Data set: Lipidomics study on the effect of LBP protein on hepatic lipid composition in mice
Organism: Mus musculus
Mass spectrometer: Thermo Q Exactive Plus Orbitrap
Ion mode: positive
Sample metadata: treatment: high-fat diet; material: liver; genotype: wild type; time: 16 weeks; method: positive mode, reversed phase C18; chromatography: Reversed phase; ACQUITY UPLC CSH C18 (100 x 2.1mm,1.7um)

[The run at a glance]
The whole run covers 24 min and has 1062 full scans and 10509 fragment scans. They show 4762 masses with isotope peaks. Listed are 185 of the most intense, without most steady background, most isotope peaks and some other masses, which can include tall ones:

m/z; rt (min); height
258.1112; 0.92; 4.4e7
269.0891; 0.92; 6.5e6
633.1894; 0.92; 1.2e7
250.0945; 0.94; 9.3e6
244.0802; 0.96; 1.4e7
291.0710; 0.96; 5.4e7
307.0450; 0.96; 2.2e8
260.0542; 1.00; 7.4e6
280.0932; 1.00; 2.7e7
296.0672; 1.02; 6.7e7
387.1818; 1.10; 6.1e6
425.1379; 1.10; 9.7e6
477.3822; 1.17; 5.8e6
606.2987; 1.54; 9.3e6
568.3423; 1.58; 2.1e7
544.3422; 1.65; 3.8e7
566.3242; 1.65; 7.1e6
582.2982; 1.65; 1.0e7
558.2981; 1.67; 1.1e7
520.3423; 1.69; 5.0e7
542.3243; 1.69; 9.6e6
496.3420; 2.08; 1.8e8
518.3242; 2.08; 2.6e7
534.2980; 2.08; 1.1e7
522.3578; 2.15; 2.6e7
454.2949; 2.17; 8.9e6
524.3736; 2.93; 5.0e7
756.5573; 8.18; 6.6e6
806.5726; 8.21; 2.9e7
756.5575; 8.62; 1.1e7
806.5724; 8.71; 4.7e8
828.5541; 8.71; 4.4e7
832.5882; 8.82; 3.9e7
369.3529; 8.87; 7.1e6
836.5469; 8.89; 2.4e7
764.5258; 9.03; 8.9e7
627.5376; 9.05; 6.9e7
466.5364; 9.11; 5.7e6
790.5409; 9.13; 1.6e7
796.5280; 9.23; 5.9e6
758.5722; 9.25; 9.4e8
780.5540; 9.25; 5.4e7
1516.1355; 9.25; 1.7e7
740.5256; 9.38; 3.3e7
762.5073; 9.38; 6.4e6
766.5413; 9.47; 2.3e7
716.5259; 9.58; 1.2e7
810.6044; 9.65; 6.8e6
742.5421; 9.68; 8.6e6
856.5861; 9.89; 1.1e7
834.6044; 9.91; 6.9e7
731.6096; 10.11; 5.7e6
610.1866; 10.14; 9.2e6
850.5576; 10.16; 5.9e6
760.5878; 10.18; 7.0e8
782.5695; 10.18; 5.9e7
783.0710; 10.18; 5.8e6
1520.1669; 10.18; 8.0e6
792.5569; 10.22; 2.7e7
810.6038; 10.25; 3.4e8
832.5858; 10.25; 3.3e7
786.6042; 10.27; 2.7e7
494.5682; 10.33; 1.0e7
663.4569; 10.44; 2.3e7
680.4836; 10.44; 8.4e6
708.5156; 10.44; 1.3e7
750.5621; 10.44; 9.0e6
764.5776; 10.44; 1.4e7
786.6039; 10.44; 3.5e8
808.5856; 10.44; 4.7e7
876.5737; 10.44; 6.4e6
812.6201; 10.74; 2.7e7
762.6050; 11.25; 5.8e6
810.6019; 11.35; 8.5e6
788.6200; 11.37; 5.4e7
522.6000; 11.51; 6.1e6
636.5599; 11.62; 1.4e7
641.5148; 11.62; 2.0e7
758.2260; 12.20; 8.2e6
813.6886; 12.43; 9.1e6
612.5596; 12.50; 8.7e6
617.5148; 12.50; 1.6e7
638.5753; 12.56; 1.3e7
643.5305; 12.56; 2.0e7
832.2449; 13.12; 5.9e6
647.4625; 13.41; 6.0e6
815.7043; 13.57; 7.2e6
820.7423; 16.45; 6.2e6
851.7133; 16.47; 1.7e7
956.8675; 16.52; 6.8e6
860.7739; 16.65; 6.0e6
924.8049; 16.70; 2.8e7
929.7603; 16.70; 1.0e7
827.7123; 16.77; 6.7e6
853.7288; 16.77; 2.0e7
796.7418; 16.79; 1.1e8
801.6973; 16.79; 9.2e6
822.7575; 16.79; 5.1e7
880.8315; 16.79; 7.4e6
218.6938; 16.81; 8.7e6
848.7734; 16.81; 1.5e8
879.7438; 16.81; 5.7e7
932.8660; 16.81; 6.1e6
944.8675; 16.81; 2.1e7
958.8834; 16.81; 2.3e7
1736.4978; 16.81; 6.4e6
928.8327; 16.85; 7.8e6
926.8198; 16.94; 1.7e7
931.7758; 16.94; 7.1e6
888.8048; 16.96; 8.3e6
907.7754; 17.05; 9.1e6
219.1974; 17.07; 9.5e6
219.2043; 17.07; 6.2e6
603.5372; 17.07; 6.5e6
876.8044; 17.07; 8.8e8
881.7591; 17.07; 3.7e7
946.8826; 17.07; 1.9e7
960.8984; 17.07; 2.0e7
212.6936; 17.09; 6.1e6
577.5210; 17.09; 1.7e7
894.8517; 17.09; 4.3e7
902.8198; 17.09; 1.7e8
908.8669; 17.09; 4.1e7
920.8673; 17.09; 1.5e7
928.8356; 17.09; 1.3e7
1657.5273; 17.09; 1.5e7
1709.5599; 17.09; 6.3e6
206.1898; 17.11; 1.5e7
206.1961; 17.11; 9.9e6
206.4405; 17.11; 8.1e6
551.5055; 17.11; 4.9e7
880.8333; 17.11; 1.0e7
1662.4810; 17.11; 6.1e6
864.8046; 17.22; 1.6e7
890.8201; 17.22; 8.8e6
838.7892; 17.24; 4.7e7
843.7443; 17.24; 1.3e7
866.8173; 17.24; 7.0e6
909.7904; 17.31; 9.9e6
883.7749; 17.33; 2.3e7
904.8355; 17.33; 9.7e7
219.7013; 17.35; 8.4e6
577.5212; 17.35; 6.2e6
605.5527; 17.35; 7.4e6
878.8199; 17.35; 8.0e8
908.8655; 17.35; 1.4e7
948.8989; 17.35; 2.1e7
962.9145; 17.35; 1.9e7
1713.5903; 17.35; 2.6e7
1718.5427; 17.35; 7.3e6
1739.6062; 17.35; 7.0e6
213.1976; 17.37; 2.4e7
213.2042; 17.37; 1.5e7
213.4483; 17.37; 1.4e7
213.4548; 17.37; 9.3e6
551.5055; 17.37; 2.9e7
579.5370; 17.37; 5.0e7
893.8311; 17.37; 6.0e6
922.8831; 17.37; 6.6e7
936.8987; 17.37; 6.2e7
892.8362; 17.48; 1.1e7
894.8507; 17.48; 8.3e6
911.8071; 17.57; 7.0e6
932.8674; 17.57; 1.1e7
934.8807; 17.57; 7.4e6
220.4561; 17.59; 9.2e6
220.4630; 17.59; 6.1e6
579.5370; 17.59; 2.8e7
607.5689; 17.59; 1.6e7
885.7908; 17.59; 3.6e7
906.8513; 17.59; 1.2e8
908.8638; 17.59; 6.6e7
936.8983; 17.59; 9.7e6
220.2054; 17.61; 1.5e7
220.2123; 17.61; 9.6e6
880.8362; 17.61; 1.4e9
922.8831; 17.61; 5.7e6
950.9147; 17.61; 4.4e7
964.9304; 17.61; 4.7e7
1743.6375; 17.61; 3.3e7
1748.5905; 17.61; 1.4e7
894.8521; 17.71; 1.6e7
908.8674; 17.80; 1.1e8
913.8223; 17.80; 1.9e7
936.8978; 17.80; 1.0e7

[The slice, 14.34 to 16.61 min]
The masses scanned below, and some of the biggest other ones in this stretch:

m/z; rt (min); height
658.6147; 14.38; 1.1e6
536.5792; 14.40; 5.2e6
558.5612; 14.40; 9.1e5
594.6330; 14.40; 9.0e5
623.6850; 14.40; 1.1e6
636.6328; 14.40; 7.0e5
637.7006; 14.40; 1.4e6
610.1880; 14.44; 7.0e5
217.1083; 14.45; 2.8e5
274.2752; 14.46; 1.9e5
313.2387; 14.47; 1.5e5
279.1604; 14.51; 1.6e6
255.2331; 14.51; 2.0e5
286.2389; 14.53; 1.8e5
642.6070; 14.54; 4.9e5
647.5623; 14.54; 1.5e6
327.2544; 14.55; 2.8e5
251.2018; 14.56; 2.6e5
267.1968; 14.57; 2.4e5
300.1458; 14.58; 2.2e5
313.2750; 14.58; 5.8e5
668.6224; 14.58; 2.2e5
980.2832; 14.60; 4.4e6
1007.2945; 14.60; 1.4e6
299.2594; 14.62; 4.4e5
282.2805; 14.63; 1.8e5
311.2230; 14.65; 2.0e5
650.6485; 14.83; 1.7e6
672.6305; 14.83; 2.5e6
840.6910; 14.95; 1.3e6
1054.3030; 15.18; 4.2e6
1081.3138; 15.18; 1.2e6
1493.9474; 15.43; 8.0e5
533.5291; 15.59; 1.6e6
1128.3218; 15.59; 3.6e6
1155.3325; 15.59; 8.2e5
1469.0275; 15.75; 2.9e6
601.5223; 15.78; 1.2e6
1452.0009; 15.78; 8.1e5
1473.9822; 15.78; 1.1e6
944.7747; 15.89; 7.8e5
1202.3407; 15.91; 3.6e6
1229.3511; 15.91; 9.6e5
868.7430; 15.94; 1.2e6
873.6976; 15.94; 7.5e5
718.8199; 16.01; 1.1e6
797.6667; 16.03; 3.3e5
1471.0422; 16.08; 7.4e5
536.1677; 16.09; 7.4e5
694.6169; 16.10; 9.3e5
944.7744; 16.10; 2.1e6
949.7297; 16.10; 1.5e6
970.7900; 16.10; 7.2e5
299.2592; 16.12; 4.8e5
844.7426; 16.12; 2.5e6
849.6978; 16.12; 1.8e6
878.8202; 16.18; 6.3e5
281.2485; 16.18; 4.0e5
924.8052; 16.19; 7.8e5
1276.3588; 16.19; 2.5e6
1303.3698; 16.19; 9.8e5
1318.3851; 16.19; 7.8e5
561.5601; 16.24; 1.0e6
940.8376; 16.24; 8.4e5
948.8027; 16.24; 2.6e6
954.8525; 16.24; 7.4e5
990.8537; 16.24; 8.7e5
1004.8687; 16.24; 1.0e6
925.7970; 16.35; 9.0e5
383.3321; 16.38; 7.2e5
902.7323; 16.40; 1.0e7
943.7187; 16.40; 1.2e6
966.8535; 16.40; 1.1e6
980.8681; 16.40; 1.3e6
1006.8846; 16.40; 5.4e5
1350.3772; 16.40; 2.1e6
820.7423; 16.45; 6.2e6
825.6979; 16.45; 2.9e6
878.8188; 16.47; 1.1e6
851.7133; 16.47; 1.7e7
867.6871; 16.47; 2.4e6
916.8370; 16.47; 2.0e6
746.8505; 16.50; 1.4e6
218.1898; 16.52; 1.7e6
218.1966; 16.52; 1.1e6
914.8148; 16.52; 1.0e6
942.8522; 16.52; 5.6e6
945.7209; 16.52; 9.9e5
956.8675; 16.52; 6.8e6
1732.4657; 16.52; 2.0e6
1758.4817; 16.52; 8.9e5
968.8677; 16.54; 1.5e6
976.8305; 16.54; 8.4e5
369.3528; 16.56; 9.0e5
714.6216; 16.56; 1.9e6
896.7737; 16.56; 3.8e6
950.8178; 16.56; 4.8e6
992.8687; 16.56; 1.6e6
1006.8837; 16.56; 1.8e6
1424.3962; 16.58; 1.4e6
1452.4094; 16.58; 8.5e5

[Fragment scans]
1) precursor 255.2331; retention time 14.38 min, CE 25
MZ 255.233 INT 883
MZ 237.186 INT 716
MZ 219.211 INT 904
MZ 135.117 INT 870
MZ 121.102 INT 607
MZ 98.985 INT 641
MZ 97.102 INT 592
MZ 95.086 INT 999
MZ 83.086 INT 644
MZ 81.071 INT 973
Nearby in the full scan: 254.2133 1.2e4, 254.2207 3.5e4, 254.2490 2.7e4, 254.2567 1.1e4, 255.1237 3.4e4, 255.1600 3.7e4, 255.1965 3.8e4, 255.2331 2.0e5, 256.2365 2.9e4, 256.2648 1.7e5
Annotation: Composition C16H31O2+; not identified further. Confidence 0.99.
Peak formulas, by exact mass:
- m/z 81.071 C6H9+ loss of C10H22O2
- m/z 83.086 C6H11+ loss of C10H20O2
- m/z 95.086 C7H11+ loss of C9H20O2
- m/z 97.102 C7H13+ loss of C9H18O2
- m/z 121.102 C9H13+
- m/z 135.117 C10H15+
- m/z 255.233 C16H31O2+ precursor

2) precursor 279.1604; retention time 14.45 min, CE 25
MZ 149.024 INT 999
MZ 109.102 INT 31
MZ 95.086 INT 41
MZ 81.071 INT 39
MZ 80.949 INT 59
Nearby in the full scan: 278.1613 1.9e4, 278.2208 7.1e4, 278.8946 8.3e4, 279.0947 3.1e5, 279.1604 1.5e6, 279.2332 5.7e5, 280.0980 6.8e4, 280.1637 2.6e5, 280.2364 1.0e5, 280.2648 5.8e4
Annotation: C16H23O4+; most likely C16H22O4 as [M+H]+. No structure assigned. Confidence 0.95. Likely class: Benzene and substituted derivatives.
Peak formulas, by exact mass:
- m/z 95.086 C7H11+ loss of C9H12O4
- m/z 149.024 C8H5O3+ loss of C8H18O

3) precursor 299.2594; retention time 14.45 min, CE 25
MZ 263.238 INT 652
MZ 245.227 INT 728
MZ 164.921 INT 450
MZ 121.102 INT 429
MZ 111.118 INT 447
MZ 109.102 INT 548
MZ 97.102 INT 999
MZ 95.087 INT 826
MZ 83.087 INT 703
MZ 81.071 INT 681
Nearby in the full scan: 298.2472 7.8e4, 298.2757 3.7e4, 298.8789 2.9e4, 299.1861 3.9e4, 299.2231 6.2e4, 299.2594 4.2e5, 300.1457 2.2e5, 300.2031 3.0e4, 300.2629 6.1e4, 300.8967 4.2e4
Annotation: C18H35O3+; most likely C18H34O3 as [M+H]+. No structure assigned. Confidence 0.79.
Peak formulas, by exact mass:
- m/z 81.071 C6H9+
- m/z 83.087 C6H11+
- m/z 95.087 C7H11+
- m/z 97.102 C7H13+
- m/z 109.102 C8H13+ loss of C10H22O3
- m/z 111.118 C8H15+ loss of C10H20O3
- m/z 121.102 C9H13+
Structure candidates for C18H34O3 [M+H]+, most likely first:
- FA 18:1+1O, CCCCCCCCC1OC1CCCCCCCC(=O)O (0.11)
- 10-Oxooctadecanoic acid, CCCCCCCCC(=O)CCCCCCCCC(=O)O (0.05)
- 12-Oxooctadecanoic acid, CCCCCCC(=O)CCCCCCCCCCC(=O)O (0.04)
- not listed (0.80)

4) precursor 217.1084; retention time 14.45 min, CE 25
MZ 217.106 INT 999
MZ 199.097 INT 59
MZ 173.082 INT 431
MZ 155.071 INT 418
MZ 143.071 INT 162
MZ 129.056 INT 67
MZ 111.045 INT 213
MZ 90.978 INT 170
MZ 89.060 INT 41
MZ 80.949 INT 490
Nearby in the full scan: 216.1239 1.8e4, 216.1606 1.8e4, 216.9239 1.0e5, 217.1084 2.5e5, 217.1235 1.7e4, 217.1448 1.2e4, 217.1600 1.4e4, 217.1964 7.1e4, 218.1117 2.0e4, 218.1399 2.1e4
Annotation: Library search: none. Formula: undetermined. Fragments with one fitting formula: 143.071 C7H11O3+, 129.056 C6H9O3+, 111.045 C6H7O2+, 89.060 C4H9O2+.

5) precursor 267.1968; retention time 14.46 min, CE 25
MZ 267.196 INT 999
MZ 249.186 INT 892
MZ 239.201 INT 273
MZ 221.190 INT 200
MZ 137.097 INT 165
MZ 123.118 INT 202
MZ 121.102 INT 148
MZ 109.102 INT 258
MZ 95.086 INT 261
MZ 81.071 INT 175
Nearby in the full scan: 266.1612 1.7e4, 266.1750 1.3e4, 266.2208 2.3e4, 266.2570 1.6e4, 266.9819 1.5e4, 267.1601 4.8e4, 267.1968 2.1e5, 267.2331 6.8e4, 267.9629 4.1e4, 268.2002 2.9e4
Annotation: Composition C16H27O3+; not identified further. Confidence 1.00.
Peak formulas, by exact mass:
- m/z 81.071 C6H9+ loss of C10H18O3
- m/z 95.086 C7H11+ loss of C9H16O3
- m/z 109.102 C8H13+ loss of C8H14O3
- m/z 121.102 C9H13+ loss of C7H14O3
- m/z 123.118 C9H15+ loss of C7H12O3
- m/z 137.097 C9H13O+ loss of C7H14O2
- m/z 267.196 C16H27O3+ precursor

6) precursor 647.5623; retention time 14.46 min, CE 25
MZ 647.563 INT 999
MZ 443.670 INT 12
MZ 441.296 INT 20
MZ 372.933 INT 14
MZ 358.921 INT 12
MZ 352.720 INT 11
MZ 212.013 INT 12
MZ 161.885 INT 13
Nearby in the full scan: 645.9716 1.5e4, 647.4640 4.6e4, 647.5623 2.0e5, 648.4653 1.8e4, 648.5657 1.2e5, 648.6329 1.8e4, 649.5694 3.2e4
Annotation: Composition C39H76NaO5+; not identified further. Another ion of the same compound would help confirm this.

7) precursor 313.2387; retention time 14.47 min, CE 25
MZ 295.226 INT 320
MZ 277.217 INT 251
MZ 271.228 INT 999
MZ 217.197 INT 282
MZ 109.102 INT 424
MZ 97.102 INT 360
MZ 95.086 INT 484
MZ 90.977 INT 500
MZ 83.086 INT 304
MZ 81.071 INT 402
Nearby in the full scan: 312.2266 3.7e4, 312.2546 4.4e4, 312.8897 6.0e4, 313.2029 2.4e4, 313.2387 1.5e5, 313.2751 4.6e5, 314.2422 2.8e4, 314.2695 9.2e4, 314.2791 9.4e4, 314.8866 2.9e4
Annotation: Composition C18H33O4+; not identified further. Confidence 0.98. The spectrum may be mixed.
Peak formulas, by exact mass:
- m/z 81.071 C6H9+
- m/z 83.086 C6H11+
- m/z 95.086 C7H11+
- m/z 97.102 C7H13+
- m/z 109.102 C8H13+
- m/z 217.197 C16H25+

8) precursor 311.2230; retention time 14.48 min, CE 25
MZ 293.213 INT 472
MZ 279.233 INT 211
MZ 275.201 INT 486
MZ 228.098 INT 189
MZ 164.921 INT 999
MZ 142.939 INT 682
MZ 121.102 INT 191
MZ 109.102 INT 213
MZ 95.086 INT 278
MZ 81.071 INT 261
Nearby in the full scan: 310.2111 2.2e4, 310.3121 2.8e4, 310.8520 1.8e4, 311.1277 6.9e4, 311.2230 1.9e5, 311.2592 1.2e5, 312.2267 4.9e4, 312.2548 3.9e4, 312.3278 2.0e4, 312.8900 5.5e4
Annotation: Composition C18H31O4+; not identified further. The spectrum may be mixed.

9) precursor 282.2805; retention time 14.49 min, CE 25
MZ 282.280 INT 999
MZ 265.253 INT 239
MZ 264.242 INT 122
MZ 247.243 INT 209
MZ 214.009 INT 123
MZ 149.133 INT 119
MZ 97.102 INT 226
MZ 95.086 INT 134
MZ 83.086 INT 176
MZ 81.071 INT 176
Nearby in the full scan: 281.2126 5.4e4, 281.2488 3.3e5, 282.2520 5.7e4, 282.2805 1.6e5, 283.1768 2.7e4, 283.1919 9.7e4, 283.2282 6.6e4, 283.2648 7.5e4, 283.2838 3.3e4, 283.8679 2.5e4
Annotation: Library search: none. Formula: undetermined. Fragments with one fitting formula: 97.102 C7H13+, 95.086 C7H11+, 83.086 C6H11+, 81.071 C6H9+.

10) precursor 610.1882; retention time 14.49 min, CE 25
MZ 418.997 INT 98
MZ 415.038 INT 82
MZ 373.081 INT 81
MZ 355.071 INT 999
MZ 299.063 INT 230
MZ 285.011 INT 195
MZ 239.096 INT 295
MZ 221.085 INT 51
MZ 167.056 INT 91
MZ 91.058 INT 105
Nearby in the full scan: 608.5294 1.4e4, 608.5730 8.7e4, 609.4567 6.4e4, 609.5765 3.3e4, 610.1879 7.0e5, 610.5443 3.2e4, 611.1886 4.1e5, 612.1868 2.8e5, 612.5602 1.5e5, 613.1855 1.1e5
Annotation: Reads as siloxane background ion. Confidence 0.95.

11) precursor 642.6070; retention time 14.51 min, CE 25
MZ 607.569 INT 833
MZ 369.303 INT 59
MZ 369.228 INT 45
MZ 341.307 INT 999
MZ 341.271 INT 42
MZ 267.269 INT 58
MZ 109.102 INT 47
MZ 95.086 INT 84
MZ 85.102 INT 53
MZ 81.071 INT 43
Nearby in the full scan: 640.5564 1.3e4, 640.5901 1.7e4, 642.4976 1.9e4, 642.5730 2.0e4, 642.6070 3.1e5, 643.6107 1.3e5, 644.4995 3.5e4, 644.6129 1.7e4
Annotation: DG 18:0_18:0, C39H76O5, [M+NH4]+; diacylglycerol by its class-specific fragments.
Peak formulas, by exact mass:
- m/z 81.071 C6H9+
- m/z 85.102 C6H13+
- m/z 95.086 C7H11+
- m/z 109.102 C8H13+
- m/z 341.271 C20H37O4+
- m/z 607.569 C39H75O4+ loss of H2O + NH3

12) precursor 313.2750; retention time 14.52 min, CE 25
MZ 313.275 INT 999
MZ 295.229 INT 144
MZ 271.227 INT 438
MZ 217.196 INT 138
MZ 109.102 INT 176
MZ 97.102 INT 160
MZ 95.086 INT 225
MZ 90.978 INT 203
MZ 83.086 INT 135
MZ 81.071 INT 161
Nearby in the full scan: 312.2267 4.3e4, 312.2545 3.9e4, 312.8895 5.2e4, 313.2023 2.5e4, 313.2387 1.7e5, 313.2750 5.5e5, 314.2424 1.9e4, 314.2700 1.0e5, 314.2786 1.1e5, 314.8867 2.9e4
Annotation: Composition C19H37O3+; not identified further. Possibly formed in the source. Confidence 0.99.
Peak formulas, by exact mass:
- m/z 81.071 C6H9+
- m/z 83.086 C6H11+
- m/z 95.086 C7H11+
- m/z 97.102 C7H13+
- m/z 109.102 C8H13+
- m/z 313.275 C19H37O3+ precursor

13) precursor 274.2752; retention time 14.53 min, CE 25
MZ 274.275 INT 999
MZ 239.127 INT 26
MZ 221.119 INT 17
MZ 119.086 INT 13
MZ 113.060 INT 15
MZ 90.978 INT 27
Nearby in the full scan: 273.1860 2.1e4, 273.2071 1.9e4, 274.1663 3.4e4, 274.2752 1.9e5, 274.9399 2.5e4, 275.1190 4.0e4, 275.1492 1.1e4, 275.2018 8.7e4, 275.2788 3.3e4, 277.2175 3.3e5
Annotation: Tentative composition C16H36NO2+.

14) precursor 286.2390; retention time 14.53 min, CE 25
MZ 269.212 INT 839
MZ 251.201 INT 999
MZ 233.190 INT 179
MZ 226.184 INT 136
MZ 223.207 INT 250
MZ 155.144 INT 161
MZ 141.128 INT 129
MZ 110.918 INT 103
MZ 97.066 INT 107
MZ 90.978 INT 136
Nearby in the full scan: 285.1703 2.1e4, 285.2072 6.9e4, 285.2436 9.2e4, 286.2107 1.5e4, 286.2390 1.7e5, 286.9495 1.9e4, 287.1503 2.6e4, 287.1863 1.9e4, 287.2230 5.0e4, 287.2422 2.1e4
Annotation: C16H32NO3+; most likely C16H28O3 as [M+NH4]+. No structure assigned.

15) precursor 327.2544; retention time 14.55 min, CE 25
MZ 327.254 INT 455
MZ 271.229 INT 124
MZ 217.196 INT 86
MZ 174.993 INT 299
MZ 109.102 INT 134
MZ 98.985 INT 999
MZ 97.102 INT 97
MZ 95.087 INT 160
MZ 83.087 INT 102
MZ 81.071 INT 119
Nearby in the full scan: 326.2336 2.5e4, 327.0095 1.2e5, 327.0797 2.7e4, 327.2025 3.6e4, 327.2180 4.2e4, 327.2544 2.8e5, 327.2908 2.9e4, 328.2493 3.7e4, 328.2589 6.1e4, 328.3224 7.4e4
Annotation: Composition C19H35O4+; not identified further. This scan alone may not settle the call. The spectrum may be mixed.

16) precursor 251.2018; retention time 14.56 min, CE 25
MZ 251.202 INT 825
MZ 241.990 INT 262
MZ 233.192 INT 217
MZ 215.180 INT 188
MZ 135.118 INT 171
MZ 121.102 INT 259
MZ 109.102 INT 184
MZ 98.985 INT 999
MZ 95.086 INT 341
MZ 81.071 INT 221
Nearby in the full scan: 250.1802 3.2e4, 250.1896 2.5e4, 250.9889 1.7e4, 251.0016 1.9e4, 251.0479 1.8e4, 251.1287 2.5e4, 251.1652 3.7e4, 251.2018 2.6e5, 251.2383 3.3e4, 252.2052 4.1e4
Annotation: Composition C16H27O2+; not identified further. Confidence 1.00.
Peak formulas, by exact mass:
- m/z 81.071 C6H9+ loss of C10H18O2
- m/z 95.086 C7H11+ loss of C9H16O2
- m/z 109.102 C8H13+ loss of C8H14O2
- m/z 121.102 C9H13+ loss of C7H14O2
- m/z 135.118 C10H15+ loss of C6H12O2
- m/z 215.180 C16H23+ loss of 2 H2O
- m/z 233.192 C16H25O+ loss of H2O
- m/z 251.202 C16H27O2+ precursor

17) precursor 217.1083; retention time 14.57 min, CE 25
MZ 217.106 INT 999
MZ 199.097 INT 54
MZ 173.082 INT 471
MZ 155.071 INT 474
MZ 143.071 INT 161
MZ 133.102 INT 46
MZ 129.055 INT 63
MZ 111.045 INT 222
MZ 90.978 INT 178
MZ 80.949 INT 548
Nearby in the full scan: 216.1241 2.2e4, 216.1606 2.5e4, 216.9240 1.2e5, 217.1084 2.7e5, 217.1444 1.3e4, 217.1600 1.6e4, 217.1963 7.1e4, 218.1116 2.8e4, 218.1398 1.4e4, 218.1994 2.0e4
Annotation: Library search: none. Formula: undetermined. Fragments with one fitting formula: 129.055 C6H9O3+, 111.045 C6H7O2+.

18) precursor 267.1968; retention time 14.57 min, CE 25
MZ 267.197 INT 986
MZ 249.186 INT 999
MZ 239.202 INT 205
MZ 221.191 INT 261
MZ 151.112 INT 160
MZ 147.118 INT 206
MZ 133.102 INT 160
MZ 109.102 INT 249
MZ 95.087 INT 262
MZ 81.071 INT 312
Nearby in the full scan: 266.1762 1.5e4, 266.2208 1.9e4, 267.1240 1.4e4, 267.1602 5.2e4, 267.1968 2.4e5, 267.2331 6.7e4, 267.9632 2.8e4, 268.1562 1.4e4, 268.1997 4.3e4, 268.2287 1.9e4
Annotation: Composition C16H27O3+; not identified further. Confidence 1.00.
Peak formulas, by exact mass:
- m/z 81.071 C6H9+ loss of C10H18O3
- m/z 95.087 C7H11+ loss of C9H16O3
- m/z 109.102 C8H13+ loss of C8H14O3
- m/z 133.102 C10H13+ loss of C6H14O3
- m/z 147.118 C11H15+ loss of C5H12O3
- m/z 151.112 C10H15O+ loss of C6H12O2
- m/z 221.191 C15H25O+ loss of CH2O2
- m/z 239.202 C15H27O2+ loss of CO
- m/z 267.197 C16H27O3+ precursor

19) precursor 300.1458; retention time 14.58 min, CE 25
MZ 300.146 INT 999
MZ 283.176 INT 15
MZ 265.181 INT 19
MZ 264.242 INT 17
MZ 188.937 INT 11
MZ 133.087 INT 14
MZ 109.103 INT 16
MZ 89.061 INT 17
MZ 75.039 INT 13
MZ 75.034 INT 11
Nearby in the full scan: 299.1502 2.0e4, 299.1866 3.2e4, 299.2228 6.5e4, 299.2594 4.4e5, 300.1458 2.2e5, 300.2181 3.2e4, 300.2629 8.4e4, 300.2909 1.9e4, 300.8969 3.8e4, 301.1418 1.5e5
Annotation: Tentative composition C14H22NO6+. This spectrum alone may not be enough to confirm it.

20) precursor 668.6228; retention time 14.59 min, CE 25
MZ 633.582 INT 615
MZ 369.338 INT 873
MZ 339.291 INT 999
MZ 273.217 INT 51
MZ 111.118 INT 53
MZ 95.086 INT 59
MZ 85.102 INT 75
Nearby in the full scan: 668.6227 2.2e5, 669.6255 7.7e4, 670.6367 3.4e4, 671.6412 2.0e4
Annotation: Composition C41H82NO5+; not identified further.

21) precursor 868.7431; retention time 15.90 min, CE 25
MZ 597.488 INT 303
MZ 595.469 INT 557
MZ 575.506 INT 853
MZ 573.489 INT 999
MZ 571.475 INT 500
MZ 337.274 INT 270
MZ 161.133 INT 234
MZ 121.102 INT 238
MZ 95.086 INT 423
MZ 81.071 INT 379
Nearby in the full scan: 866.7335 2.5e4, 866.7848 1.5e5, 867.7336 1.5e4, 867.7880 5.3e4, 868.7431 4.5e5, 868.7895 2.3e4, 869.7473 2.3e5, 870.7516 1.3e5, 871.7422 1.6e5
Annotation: triacylglycerol; TG 52:6; C55H94O6; [M+NH4]+.
Peak formulas, by exact mass:
- m/z 81.071 C6H9+
- m/z 95.086 C7H11+
- m/z 121.102 C9H13+
- m/z 161.133 C12H17+
- m/z 571.475 C37H63O4+
- m/z 575.506 C37H67O4+

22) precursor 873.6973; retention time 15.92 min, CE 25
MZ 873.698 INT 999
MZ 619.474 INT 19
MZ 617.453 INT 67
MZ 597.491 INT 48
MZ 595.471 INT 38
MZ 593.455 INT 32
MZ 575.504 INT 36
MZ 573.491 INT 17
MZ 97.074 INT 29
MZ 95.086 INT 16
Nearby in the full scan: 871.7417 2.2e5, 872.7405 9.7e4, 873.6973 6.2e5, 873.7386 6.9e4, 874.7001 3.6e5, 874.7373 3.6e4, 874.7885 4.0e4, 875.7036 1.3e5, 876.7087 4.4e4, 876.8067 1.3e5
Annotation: Appears at about the same time as scan 21, and the two masses fit one molecule, C55H94O6, as [M+NH4]+ there and [M+Na]+ here. So this ion is probably C55H94NaO6+.

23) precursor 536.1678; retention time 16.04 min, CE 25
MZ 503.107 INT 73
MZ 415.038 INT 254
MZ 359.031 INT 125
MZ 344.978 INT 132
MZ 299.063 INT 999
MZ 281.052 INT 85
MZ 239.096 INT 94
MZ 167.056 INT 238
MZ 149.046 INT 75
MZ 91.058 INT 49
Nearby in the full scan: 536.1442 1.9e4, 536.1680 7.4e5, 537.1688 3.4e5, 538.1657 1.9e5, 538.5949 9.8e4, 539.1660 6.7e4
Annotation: Reads as siloxane background ion. Confidence 0.95.

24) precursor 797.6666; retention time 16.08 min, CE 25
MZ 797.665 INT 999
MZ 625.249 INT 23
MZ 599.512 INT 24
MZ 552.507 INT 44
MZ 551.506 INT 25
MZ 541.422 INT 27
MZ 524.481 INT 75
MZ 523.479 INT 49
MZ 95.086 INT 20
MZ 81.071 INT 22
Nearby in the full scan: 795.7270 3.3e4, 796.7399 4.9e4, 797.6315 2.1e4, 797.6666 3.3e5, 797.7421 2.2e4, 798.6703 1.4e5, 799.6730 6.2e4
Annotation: Composition C49H90NaO6+; not identified further. This scan alone may not settle the call.

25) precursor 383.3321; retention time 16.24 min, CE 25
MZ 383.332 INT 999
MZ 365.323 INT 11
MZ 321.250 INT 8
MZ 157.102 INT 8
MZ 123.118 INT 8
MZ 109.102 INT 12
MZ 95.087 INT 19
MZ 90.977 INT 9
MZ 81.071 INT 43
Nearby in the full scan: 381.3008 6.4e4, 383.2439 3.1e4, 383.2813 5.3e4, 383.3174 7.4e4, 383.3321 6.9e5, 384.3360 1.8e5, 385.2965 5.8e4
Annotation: Composition C27H43O+; not identified further. Confidence 0.99. Likely class: Steroids and steroid derivatives.
Peak formulas, by exact mass:
- m/z 81.071 C6H9+
- m/z 95.087 C7H11+
- m/z 109.102 C8H13+
- m/z 123.118 C9H15+
- m/z 157.102 C12H13+
- m/z 365.323 C27H41+ loss of H2O
- m/z 383.332 C27H43O+ precursor

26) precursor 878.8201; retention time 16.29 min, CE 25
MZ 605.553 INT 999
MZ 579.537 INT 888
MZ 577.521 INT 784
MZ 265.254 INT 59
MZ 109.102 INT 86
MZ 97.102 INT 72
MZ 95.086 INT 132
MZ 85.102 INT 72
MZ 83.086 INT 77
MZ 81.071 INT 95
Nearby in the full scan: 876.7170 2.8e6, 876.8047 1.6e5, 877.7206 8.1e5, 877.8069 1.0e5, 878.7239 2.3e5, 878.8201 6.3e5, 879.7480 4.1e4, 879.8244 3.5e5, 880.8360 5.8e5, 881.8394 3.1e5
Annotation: triacylglycerol; TG 52:1; C55H104O6; [M+NH4]+. Sum composition; the individual chains are not resolved.
Peak formulas, by exact mass:
- m/z 81.071 C6H9+
- m/z 83.086 C6H11+
- m/z 85.102 C6H13+
- m/z 95.086 C7H11+
- m/z 97.102 C7H13+
- m/z 109.102 C8H13+
- m/z 265.254 C18H33O+
- m/z 605.553 C39H73O4+

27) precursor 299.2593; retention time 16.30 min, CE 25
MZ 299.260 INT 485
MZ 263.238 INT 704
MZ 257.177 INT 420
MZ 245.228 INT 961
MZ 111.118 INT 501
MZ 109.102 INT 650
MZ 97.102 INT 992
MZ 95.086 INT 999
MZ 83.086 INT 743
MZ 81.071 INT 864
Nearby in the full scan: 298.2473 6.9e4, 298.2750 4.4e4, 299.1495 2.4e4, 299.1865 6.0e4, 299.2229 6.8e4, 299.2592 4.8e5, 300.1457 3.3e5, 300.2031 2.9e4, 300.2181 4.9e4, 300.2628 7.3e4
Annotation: Composition C18H35O3+; not identified further. Confidence 1.00.
Peak formulas, by exact mass:
- m/z 81.071 C6H9+
- m/z 83.086 C6H11+
- m/z 95.086 C7H11+
- m/z 97.102 C7H13+
- m/z 109.102 C8H13+ loss of C10H22O3
- m/z 111.118 C8H15+ loss of C10H20O3
- m/z 245.228 C18H29+ loss of 3 H2O
- m/z 263.238 C18H31O+ loss of 2 H2O
- m/z 299.260 C18H35O3+ precursor

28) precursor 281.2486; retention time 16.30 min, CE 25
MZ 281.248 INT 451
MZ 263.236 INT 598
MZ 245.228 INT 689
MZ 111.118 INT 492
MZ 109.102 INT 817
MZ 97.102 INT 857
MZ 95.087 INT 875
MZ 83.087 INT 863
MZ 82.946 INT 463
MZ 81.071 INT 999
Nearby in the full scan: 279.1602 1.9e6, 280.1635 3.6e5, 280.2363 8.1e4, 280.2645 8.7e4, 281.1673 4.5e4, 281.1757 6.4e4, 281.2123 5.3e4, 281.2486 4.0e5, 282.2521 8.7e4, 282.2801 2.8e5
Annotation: Composition C18H33O2+; not identified further. Confidence 1.00. Likely class: Fatty Acyls.
Peak formulas, by exact mass:
- m/z 81.071 C6H9+
- m/z 83.087 C6H11+ loss of C12H22O2
- m/z 95.087 C7H11+ loss of C11H22O2
- m/z 97.102 C7H13+ loss of C11H20O2
- m/z 109.102 C8H13+ loss of C10H20O2
- m/z 111.118 C8H15+ loss of C10H18O2
- m/z 245.228 C18H29+ loss of 2 H2O
- m/z 281.248 C18H33O2+ precursor

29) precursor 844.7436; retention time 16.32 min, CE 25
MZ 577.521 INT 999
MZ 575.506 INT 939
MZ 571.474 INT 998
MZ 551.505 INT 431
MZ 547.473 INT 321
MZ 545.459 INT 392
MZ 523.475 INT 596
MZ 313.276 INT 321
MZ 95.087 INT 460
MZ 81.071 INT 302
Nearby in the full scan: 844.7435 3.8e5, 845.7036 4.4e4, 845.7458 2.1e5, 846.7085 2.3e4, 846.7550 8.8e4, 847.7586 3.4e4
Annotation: Lipid: TG 50:4 (C53H94O6, [M+NH4]+).
Peak formulas, by exact mass:
- m/z 81.071 C6H9+
- m/z 95.087 C7H11+
- m/z 313.276 C19H37O3+
- m/z 523.475 C33H63O4+
- m/z 545.459 C35H61O4+

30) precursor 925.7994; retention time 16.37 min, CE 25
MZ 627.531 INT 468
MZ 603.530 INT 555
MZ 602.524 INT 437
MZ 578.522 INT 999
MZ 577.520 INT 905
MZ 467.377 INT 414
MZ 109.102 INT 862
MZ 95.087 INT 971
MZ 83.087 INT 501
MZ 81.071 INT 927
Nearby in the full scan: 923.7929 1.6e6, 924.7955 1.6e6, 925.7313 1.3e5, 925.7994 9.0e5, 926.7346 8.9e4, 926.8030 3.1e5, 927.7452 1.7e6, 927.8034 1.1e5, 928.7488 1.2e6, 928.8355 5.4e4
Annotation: Composition C58H105N2O6+; not identified further. Another ion of the same compound would help confirm this. Confidence 0.98.
Peak formulas, by exact mass:
- m/z 81.071 C6H9+
- m/z 83.087 C6H11+
- m/z 95.087 C7H11+
- m/z 109.102 C8H13+
- m/z 467.377 C28H51O5+
- m/z 577.520 C32H69N2O6+
- m/z 578.522 C39H66N2O+•

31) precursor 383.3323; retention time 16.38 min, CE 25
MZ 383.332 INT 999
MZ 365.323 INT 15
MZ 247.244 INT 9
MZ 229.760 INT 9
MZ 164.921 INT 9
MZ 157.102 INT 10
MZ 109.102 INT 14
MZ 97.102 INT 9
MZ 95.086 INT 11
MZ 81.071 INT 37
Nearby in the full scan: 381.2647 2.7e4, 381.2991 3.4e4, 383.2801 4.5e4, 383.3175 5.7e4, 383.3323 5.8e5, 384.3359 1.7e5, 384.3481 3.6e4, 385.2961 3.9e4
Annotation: Composition C27H43O+; not identified further. Confidence 1.00. Likely class: Steroids and steroid derivatives.
Peak formulas, by exact mass:
- m/z 81.071 C6H9+
- m/z 95.086 C7H11+
- m/z 97.102 C7H13+
- m/z 109.102 C8H13+
- m/z 157.102 C12H13+
- m/z 247.244 C18H31+ loss of C9H12O
- m/z 365.323 C27H41+ loss of H2O
- m/z 383.332 C27H43O+ precursor
Structure candidates, most likely first:
- 3,5-cholestadien-7-one, CC(C)CCCC(C)C1CCC2C3C(=O)C=C4C=CCCC4(C)C3CCC12C as [M+H]+ (0.48)
- CC(C)CCCC(C)C1CCC2C3=CC=C4CC(=O)CCC4(C)C3CCC21C as [M+H]+ (0.14)
- 7-Oxocholesterol, CC(C)CCCC(C)C1CCC2C3C(=O)C=C4CC(O)CCC4(C)C3CCC12C as [M+H-H2O]+ (0.07)
- CC(C)CCCC(C)C1CCC2C3C(C=O)=C4C=CCCC4(C)C3CCC12C as [M+H]+ (0.04)
- not listed (0.27)

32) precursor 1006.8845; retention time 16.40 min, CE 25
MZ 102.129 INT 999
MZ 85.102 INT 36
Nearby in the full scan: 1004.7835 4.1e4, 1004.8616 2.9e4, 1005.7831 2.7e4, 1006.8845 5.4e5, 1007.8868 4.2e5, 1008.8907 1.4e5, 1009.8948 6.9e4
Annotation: Composition C65H116NO6+; not identified further. Confidence 0.96.
Peak formulas, by exact mass:
- m/z 102.129 C6H16N+

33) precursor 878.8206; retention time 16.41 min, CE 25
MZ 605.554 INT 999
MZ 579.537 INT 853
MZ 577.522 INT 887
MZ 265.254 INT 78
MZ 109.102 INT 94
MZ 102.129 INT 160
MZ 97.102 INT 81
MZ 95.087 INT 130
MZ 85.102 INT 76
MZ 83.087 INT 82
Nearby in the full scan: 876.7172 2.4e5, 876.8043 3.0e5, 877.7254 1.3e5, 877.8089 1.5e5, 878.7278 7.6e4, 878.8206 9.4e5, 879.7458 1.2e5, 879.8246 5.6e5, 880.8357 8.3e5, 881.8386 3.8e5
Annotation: Composition C55H108NO6+; not identified further. Confidence 0.99. Likely class: Glycerolipids.
Peak formulas, by exact mass:
- m/z 83.087 C6H11+
- m/z 85.102 C6H13+
- m/z 95.087 C7H11+
- m/z 97.102 C7H13+
- m/z 109.102 C8H13+
- m/z 265.254 C18H33O+
- m/z 577.522 C37H69O4+
- m/z 605.554 C39H73O4+

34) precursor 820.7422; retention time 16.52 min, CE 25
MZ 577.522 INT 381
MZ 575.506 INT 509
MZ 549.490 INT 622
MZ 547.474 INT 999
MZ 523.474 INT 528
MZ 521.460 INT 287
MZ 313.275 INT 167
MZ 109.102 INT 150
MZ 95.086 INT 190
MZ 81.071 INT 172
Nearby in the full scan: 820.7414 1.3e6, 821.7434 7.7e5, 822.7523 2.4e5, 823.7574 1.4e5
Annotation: [M+NH4]+ of TG 48:2, C51H94O6 (rule-based lipid annotation).
Peak formulas, by exact mass:
- m/z 81.071 C6H9+
- m/z 95.086 C7H11+
- m/z 109.102 C8H13+
- m/z 521.460 C33H61O4+
- m/z 575.506 C37H67O4+
- m/z 577.522 C37H69O4+

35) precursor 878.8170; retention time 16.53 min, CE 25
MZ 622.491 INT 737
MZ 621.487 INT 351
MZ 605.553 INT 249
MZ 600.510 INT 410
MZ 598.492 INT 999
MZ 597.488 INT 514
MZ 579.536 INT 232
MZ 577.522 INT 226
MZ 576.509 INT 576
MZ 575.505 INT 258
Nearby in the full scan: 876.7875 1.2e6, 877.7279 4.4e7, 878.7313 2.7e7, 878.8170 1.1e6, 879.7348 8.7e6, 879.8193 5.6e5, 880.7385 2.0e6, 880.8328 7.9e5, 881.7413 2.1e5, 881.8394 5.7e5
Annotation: Composition C55H108NO6+; not identified further. This scan alone may not settle the call. The spectrum may be mixed.

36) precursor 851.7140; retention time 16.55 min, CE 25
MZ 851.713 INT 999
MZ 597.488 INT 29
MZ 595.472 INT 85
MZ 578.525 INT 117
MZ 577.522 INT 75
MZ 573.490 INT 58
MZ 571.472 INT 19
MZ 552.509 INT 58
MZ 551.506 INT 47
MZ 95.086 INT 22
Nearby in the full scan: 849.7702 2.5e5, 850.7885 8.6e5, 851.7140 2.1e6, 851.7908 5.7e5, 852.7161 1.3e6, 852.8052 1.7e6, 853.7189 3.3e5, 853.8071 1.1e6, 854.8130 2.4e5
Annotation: Composition C53H96NaO6+; not identified further.

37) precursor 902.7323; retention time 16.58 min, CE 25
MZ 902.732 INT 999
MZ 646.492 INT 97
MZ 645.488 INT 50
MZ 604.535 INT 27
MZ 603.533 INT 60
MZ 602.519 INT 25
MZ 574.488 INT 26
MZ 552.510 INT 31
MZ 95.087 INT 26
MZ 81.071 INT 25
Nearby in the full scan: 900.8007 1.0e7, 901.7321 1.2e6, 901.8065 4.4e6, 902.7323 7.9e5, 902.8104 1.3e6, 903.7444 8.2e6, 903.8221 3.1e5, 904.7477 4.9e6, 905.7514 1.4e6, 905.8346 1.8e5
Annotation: Tentative composition C57H98NaO6+. The selected precursor is its M+1 isotope peak. The spectrum may be mixed.

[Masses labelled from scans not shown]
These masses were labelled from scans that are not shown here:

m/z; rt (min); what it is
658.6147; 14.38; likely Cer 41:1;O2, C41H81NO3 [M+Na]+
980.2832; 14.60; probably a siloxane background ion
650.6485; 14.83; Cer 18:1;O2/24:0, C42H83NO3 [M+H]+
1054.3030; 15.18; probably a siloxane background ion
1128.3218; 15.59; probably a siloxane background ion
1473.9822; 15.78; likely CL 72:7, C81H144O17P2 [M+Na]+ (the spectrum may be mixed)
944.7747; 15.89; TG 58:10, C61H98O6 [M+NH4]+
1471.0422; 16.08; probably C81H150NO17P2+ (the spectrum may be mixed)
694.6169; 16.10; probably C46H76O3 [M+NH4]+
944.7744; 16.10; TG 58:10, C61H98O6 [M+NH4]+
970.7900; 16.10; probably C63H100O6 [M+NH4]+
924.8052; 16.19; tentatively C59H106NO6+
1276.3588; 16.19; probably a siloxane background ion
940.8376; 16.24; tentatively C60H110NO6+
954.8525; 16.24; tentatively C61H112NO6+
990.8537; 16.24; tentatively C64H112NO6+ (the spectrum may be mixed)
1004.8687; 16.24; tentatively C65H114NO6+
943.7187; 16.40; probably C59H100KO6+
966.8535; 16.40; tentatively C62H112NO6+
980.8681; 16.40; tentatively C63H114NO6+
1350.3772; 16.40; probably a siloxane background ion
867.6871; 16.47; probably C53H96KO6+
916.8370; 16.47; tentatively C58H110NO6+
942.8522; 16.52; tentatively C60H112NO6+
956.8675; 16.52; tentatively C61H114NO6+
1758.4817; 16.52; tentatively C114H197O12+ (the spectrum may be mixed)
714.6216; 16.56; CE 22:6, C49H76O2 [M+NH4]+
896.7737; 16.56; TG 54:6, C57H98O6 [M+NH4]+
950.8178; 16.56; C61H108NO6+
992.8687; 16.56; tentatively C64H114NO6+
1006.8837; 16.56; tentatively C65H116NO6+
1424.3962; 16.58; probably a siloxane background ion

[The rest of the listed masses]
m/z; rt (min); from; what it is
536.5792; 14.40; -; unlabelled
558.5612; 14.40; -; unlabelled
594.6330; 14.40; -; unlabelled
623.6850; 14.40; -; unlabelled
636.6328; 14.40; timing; probably [M+H]+ of the molecule that gives 658.6147 (likely Cer 41:1;O2)
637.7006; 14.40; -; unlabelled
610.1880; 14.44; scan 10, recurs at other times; probably a siloxane background ion (perhaps background, or a peak's tail)
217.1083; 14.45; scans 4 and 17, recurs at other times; unlabelled (perhaps background, or a peak's tail)
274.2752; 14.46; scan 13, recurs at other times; tentatively C16H36NO2+ (perhaps background, or a peak's tail)
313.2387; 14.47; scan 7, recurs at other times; C18H33O4+ (the spectrum may be mixed) (perhaps background, or a peak's tail)
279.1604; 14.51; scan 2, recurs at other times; probably C16H22O4 [M+H]+ (perhaps background, or a peak's tail)
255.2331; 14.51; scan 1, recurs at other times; C16H31O2+ (perhaps background, or a peak's tail)
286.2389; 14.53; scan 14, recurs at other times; probably C16H28O3 [M+NH4]+ (perhaps background, or a peak's tail)
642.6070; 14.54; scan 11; DG 18:0_18:0, C39H76O5 [M+NH4]+
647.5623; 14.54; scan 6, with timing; probably [M+Na]+ of the molecule that gives 642.6070 (DG 18:0_18:0)
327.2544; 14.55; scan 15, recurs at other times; probably C19H35O4+ (the spectrum may be mixed) (perhaps background, or a peak's tail)
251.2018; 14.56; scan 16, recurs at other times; C16H27O2+ (perhaps background, or a peak's tail)
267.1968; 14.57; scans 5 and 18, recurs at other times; C16H27O3+ (perhaps background, or a peak's tail)
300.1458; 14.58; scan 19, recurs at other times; tentatively C14H22NO6+ (perhaps background, or a peak's tail)
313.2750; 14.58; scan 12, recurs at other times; C19H37O3+ (perhaps background, or a peak's tail)
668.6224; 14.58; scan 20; probably C41H82NO5+
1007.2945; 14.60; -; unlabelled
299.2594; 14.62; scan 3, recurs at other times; probably C18H34O3 [M+H]+ (perhaps background, or a peak's tail)
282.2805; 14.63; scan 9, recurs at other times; unlabelled (perhaps background, or a peak's tail)
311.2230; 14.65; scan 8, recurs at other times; probably C18H31O4+ (the spectrum may be mixed) (perhaps background, or a peak's tail)
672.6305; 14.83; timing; probably [M+Na]+ of the molecule that gives 650.6485 (Cer 18:1;O2/24:0)
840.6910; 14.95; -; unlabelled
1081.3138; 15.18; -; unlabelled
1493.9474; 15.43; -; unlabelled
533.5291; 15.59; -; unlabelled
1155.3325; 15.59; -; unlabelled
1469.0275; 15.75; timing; probably [M+NH4]+ of the molecule that gives 1473.9822 (likely CL 72:7)
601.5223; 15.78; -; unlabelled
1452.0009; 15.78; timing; probably [M+H]+ of the molecule that gives 1473.9822 (likely CL 72:7)
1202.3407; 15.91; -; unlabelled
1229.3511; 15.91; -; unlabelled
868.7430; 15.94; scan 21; TG 52:6, C55H94O6 [M+NH4]+
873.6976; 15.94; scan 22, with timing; probably [M+Na]+ of the molecule that gives 868.7430 (TG 52:6)
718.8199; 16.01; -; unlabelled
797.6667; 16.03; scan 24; probably C49H90NaO6+
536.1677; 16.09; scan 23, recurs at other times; probably a siloxane background ion (perhaps background, or a peak's tail)
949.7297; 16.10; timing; probably [M+Na]+ of the molecule that gives 944.7744 (TG 58:10)
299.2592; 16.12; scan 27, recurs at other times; C18H35O3+ (perhaps background, or a peak's tail)
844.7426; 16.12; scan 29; TG 50:4, C53H94O6 [M+NH4]+
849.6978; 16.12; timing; probably [M+Na]+ of the molecule that gives 844.7426 (TG 50:4)
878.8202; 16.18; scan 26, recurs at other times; TG 52:1, C55H104O6 [M+NH4]+ (perhaps background, or a peak's tail)
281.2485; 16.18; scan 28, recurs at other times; C18H33O2+ (perhaps background, or a peak's tail)
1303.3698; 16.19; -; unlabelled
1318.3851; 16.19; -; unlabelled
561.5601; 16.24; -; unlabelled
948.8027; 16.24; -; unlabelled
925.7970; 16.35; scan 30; probably C58H105N2O6+
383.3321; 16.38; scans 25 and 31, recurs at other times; C27H43O+ (perhaps background, or a peak's tail)
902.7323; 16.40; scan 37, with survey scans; probably an isotope peak of 901.7288
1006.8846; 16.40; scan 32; C65H116NO6+
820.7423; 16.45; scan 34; TG 48:2, C51H94O6 [M+NH4]+
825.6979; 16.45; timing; probably [M+Na]+ of the molecule that gives 820.7423 (TG 48:2)
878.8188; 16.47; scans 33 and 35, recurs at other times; C55H108NO6+ (perhaps background, or a peak's tail)
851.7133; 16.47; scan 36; probably C53H96NaO6+
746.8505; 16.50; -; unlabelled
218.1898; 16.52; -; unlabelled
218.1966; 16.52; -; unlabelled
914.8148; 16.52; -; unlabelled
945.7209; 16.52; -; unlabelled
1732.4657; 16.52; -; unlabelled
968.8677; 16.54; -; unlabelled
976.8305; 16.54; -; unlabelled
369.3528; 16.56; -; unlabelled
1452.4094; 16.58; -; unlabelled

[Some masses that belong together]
- At 14.38 min, 2 masses probably come from one molecule, likely Cer 41:1;O2 (C41H81NO3): 658.6147 [M+Na]+ and 636.6328 [M+H]+.
- At 14.54 min, 2 masses probably come from one molecule, DG 18:0_18:0 (C39H76O5): 642.6070 [M+NH4]+ and 647.5623 [M+Na]+.
- At 14.83 min, 2 masses probably come from one molecule, Cer 18:1;O2/24:0 (C42H83NO3): 650.6485 [M+H]+ and 672.6305 [M+Na]+.
- At 15.78 min, 3 masses probably come from one molecule, likely CL 72:7 (C81H144O17P2): 1473.9822 [M+Na]+, 1452.0009 [M+H]+ and 1469.0275 [M+NH4]+.
- At 15.94 min, 2 masses probably come from one molecule, TG 52:6 (C55H94O6): 868.7430 [M+NH4]+ and 873.6976 [M+Na]+.
- At 16.10 min, 2 masses probably come from one molecule, TG 58:10 (C61H98O6): 944.7744 [M+NH4]+ and 949.7297 [M+Na]+.
- At 16.12 min, 2 masses probably come from one molecule, TG 50:4 (C53H94O6): 844.7426 [M+NH4]+ and 849.6978 [M+Na]+.
- At 16.45 min, 2 masses probably come from one molecule, TG 48:2 (C51H94O6): 820.7423 [M+NH4]+ and 825.6979 [M+Na]+.